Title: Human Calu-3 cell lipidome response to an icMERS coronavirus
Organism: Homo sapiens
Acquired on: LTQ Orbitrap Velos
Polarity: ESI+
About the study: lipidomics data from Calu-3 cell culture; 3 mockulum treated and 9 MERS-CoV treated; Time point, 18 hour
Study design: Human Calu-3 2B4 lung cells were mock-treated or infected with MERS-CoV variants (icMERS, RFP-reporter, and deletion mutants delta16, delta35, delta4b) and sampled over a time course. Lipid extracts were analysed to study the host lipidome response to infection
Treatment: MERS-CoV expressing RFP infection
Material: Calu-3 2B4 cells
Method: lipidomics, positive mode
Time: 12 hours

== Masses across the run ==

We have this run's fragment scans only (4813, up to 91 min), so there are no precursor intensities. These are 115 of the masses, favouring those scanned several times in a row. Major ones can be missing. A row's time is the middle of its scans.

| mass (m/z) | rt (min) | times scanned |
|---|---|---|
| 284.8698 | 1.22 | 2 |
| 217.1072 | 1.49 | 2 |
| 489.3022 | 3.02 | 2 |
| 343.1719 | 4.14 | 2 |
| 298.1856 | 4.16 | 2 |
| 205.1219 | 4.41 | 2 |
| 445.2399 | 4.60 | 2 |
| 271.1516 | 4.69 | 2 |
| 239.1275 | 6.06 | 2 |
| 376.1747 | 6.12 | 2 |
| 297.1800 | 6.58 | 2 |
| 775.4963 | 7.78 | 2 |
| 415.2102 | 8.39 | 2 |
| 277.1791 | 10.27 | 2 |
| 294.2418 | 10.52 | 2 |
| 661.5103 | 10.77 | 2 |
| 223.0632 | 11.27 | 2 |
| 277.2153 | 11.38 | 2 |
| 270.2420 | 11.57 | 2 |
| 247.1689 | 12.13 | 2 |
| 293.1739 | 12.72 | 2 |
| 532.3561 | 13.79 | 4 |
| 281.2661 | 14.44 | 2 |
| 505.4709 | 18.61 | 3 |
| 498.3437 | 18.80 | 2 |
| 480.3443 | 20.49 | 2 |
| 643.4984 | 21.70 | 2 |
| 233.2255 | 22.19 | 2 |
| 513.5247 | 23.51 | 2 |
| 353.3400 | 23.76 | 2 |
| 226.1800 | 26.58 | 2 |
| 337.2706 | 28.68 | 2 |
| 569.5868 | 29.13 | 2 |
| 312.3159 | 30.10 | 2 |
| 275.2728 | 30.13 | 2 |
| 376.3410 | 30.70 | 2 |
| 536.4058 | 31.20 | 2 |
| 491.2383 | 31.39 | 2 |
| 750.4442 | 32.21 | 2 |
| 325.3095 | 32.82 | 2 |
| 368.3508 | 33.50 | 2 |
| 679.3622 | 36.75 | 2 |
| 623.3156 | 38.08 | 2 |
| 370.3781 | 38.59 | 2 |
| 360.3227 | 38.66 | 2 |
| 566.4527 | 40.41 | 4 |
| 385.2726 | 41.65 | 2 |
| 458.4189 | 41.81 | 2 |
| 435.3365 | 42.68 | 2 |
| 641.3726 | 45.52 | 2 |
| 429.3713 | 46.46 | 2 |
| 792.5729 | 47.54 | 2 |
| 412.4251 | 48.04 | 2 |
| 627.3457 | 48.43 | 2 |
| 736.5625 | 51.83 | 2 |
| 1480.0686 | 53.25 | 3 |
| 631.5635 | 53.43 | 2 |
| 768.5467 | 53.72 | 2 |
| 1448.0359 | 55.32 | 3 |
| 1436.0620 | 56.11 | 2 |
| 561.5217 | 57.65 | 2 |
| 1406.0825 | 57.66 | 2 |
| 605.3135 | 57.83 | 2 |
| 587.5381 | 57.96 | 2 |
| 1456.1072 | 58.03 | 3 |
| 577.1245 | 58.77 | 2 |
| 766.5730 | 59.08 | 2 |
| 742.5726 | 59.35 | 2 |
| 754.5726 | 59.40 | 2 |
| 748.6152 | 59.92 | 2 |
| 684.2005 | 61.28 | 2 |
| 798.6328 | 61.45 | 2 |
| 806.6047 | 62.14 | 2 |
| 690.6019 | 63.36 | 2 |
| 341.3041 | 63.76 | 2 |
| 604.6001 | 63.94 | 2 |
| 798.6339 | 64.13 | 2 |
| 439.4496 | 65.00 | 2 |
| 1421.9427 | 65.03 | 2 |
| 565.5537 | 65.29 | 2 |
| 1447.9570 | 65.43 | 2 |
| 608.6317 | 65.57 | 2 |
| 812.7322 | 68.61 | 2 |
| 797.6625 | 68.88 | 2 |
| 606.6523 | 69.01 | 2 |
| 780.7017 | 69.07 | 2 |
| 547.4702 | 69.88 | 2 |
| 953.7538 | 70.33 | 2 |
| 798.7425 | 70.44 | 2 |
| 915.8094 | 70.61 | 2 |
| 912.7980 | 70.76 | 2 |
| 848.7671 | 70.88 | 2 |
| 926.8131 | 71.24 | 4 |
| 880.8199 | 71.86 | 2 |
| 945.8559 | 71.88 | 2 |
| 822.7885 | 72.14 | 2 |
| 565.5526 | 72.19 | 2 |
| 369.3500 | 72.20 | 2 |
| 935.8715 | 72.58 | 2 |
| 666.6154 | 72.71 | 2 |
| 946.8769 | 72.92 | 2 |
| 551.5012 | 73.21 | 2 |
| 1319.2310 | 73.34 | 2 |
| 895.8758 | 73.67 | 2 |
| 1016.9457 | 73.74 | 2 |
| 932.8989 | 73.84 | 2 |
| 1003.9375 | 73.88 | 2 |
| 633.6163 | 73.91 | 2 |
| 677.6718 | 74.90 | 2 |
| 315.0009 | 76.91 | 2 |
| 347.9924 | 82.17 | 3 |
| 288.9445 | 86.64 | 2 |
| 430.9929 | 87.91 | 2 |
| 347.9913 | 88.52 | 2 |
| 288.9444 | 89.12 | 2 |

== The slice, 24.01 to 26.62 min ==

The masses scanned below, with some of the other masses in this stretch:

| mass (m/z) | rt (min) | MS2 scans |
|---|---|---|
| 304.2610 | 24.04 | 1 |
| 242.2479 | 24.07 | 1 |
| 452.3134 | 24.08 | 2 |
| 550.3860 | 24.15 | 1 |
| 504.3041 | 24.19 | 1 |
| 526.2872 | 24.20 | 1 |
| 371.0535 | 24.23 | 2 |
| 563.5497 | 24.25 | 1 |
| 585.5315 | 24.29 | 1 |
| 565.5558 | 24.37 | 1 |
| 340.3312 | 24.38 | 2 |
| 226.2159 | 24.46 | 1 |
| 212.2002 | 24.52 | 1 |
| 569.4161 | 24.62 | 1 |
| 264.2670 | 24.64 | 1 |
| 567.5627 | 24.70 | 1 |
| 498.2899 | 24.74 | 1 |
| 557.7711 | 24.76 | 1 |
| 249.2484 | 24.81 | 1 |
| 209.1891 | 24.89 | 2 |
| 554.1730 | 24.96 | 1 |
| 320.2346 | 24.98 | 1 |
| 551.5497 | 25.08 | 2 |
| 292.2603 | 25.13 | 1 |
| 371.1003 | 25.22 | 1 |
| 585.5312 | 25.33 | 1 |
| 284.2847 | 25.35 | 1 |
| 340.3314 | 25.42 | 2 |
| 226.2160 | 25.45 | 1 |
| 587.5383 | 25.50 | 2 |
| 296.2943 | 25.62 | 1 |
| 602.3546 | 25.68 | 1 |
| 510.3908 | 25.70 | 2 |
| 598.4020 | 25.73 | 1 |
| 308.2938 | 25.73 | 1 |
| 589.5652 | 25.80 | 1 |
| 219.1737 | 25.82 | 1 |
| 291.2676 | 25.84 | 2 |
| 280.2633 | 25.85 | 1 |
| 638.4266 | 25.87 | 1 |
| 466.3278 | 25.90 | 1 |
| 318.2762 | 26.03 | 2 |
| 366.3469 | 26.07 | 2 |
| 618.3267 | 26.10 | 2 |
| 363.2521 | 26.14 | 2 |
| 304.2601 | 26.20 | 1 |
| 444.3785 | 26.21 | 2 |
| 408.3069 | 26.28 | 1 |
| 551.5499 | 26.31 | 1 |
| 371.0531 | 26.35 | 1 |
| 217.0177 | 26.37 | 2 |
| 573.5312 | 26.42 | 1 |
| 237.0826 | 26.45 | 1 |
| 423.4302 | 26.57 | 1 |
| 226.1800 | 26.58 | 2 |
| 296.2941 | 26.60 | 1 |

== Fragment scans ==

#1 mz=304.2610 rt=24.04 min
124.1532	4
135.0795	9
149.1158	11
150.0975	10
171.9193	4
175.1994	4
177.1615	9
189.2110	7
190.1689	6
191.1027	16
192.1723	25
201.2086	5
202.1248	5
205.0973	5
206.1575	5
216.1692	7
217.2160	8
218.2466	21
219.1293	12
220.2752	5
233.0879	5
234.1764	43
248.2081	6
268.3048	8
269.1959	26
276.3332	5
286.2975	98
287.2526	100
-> Tentative composition C18H35NNaO+. This ion alone may not settle the call. Much of the strong signal is not assigned to this ion.

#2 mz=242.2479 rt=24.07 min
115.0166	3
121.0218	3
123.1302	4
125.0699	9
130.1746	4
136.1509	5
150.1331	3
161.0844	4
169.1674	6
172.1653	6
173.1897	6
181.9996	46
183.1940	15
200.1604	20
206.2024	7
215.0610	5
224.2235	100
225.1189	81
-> Tentative composition C15H32NO+. This scan alone may not settle the call. Much of the strong signal is not assigned to this ion.

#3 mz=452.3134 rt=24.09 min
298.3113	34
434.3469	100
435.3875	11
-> Ion formula C22H47NO6P+; adduct and structure open. This scan alone may not settle the call. Much of the strong signal is not assigned to this ion.

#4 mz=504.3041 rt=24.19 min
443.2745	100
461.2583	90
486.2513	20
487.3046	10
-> Ion formula C23H48NNaO7P+; adduct and structure open. This scan alone may not settle the call. Much of the strong signal is not assigned to this ion.

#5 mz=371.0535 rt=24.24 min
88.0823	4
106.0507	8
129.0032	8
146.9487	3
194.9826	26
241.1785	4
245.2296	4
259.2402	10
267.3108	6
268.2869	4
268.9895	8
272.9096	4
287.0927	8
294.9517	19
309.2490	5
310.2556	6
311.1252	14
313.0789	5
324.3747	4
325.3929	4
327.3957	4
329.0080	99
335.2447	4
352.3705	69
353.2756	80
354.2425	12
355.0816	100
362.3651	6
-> Reads as metal adduct ion. This scan alone may not settle the call.

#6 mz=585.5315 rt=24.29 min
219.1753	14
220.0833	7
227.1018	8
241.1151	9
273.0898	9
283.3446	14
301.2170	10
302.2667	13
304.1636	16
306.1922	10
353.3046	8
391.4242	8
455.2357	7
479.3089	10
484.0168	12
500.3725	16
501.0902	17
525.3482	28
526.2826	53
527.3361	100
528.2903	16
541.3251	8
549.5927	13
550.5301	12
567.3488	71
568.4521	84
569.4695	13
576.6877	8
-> Ion formula C36H70N2NaO2+; adduct and structure open. This ion alone may not settle the call. Much of the strong signal is not assigned to this ion.

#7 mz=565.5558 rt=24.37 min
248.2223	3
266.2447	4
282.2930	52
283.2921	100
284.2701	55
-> Tentative composition C36H71N2O2+. What was isolated is the M+2 isotope of that ion.

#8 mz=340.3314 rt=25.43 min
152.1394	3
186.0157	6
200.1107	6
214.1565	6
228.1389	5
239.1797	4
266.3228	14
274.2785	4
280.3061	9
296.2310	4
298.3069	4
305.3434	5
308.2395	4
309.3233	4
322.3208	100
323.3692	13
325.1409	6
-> Candidate ion formulas, none certain: C20H42N3O+ 0.43.

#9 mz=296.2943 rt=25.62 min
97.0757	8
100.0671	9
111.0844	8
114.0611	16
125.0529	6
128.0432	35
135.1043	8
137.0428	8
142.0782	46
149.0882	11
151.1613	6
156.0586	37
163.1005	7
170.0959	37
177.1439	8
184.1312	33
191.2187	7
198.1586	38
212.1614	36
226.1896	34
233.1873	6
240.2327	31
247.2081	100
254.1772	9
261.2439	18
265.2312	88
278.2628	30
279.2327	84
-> Tentative composition C19H38NO+. This scan alone may not settle the call. Much of the strong signal is not assigned to this ion.

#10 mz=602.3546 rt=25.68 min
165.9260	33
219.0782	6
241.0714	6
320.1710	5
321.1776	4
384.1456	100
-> Likely Cn1c(=O)n(Cc2cc(C(C)(C)C)c(O)c(C(C)(C)C)c2)c(=O)n(Cc2cc(C(C)(C)C)c(O)c(C(C)(C)C)c2)c1=O (C34H49N3O5, [M+Na]+). This scan alone may not settle the call.
Possible structures for C34H49N3O5 [M+Na]+ (probability): Cn1c(=O)n(Cc2cc(C(C)(C)C)c(O)c(C(C)(C)C)c2)c(=O)n(Cc2cc(C(C)(C)C)c(O)c(C(C)(C)C)c2)c1=O (0.71); other (0.29)

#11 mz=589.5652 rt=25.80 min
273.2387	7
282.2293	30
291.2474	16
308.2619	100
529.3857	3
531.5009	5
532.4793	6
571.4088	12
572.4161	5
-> Tentative composition C38H73N2O2+. This scan alone may not settle the call. Much of the strong signal is not assigned to this ion.

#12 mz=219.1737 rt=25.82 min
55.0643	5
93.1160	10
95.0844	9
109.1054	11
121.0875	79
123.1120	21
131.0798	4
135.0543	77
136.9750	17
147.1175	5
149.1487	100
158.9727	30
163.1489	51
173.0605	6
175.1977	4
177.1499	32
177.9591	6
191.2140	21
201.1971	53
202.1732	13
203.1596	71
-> Tentative composition C15H23O+. This scan alone may not settle the call. Much of the strong signal is not assigned to this ion.

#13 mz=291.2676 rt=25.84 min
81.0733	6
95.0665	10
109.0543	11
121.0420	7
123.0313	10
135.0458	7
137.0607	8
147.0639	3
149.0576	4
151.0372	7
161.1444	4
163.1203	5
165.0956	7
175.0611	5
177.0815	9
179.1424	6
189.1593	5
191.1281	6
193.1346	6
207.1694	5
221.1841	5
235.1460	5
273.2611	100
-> Tentative composition C20H35O+. This scan alone may not settle the call.

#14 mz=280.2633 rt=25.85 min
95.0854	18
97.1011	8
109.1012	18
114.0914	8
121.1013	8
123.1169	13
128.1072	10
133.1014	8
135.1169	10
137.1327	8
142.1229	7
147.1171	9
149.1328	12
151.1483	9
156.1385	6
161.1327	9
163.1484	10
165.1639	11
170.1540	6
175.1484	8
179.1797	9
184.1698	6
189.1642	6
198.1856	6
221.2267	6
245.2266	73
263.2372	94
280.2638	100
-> Assigned product ions: 263.2372 C18H31O+, 245.2266 C18H29+, 149.1328 C11H17+, 123.1169 C9H15+, 109.1012 C8H13+, 95.0854 C7H11+. A weak lead: FA 18:2 amide, C18H33NO, [M+H]+.

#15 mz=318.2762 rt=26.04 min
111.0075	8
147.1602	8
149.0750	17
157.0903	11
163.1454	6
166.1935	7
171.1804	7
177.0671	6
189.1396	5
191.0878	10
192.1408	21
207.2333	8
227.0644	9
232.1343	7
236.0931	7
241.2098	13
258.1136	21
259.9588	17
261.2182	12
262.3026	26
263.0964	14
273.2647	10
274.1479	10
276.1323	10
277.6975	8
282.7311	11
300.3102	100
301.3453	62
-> Tentative composition C19H37NNaO+. This ion alone may not settle the call. Much of the strong signal is not assigned to this ion.

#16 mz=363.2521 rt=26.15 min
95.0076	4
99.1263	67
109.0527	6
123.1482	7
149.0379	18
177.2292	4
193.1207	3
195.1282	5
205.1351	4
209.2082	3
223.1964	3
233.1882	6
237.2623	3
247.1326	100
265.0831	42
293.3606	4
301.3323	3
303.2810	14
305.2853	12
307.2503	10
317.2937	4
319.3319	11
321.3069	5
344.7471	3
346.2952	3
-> Tentative composition C22H35O4+.

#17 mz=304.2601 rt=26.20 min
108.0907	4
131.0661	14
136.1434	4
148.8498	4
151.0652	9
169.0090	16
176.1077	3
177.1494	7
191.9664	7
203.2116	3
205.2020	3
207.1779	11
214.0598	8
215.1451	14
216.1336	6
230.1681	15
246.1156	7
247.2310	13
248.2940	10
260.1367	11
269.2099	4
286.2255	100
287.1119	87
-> Ion formula C18H35NNaO+; adduct and structure open. This ion alone may not settle the call. Much of the strong signal is not assigned to this ion.

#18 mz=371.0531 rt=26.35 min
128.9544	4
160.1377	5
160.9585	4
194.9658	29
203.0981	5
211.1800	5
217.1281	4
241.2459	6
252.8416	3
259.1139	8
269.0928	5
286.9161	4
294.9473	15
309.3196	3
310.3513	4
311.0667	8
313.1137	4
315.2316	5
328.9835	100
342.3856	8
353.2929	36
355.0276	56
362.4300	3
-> Reads as metal adduct ion. This scan alone may not settle the call.

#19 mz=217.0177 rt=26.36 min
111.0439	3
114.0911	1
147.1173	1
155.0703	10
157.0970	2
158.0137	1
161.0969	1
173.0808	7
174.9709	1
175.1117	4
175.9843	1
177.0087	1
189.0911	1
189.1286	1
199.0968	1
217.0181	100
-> Not annotated.

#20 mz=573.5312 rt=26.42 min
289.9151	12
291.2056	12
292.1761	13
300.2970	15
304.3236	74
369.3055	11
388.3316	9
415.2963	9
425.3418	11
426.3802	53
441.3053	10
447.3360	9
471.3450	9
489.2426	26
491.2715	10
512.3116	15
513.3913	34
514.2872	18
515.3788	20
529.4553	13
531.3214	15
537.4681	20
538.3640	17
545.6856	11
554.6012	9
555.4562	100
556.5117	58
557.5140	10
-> Tentative composition C35H70N2NaO2+. This ion alone may not settle the call. Much of the strong signal is not assigned to this ion.

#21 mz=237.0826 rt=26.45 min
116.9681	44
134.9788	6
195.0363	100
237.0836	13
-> Reads as inorganic or metal-containing ion.

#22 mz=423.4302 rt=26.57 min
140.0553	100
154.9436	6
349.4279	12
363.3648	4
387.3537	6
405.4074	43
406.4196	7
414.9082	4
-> Tentative composition C27H55N2O+. This scan alone may not settle the call. Much of the strong signal is not assigned to this ion.

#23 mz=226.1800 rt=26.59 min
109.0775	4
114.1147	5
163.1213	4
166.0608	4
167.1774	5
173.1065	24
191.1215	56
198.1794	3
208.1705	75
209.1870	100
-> Ion formula C13H24NO2+; adduct and structure open. This scan alone may not settle the call. Much of the strong signal is not assigned to this ion.

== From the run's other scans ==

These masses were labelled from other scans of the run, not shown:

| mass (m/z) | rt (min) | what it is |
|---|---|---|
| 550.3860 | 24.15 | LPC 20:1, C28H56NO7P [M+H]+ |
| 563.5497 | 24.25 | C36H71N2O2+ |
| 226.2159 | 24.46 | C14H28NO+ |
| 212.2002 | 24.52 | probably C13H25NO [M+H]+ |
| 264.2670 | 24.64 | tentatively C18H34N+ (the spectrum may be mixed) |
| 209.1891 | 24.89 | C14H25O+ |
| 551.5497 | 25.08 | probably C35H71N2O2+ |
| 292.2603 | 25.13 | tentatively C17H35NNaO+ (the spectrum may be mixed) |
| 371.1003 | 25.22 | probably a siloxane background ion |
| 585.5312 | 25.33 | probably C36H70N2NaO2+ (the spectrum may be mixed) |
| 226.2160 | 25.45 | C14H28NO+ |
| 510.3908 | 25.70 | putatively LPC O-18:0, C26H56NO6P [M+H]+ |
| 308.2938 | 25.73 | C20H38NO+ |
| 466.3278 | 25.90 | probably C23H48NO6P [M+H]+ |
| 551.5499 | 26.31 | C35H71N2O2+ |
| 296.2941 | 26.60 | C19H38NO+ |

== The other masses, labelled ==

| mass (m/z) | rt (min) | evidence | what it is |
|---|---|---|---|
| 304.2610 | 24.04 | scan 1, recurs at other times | tentatively C18H35NNaO+ (the spectrum may be mixed) (perhaps background, or a peak's tail) |
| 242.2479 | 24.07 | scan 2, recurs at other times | tentatively C15H32NO+ (the spectrum may be mixed) (perhaps background, or a peak's tail) |
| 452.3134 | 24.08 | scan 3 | probably C22H47NO6P+ (the spectrum may be mixed) |
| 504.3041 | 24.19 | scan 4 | probably C23H48NNaO7P+ (the spectrum may be mixed) |
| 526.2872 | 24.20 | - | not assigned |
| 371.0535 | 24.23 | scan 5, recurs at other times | probably a metal adduct ion (perhaps background, or a peak's tail) |
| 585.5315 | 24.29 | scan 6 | probably C36H70N2NaO2+ (the spectrum may be mixed) |
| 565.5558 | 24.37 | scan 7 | perhaps an isotope peak of C36H71N2O2+ |
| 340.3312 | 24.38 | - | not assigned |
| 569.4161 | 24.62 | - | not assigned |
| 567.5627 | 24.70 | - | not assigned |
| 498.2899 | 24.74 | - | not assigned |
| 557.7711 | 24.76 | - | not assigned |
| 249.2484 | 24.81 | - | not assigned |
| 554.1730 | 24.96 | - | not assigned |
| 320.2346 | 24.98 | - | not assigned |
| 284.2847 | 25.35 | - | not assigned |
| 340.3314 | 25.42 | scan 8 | not assigned |
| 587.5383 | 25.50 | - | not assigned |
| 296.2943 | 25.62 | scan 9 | tentatively C19H38NO+ (the spectrum may be mixed) |
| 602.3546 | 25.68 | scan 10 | likely Cn1c(=O)n(Cc2cc(C(C)(C)C)c(O)c(C(C)(C)C)c2)c(=O)n(Cc2cc(C(C)(C)C)c(O)c(C(C)(C)C)c2)c1=O, C34H49N3O5 [M+Na]+, usually a lab contaminant |
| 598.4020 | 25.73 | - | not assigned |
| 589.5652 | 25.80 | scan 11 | tentatively C38H73N2O2+ (the spectrum may be mixed) |
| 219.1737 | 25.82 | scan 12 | tentatively C15H23O+ (the spectrum may be mixed) |
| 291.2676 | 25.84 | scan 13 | tentatively C20H35O+ |
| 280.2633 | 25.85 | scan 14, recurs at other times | tentatively FA 18:2 amide, C18H33NO [M+H]+ (perhaps background, or a peak's tail) |
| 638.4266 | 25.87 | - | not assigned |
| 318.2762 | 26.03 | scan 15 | tentatively C19H37NNaO+ (the spectrum may be mixed) |
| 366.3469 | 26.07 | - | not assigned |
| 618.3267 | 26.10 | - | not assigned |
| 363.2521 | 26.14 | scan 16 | tentatively C22H35O4+ |
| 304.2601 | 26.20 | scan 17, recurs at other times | probably C18H35NNaO+ (the spectrum may be mixed) (perhaps background, or a peak's tail) |
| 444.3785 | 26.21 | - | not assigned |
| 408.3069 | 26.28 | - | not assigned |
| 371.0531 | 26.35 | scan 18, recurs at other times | probably a metal adduct ion (perhaps background, or a peak's tail) |
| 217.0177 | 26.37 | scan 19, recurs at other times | not assigned (perhaps background, or a peak's tail) |
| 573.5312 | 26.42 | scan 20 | tentatively C35H70N2NaO2+ (the spectrum may be mixed) |
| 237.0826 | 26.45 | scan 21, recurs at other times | probably an inorganic or metal-containing ion (perhaps background, or a peak's tail) |
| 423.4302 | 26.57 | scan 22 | tentatively C27H55N2O+ (the spectrum may be mixed) |
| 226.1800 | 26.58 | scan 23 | probably C13H24NO2+ (the spectrum may be mixed) |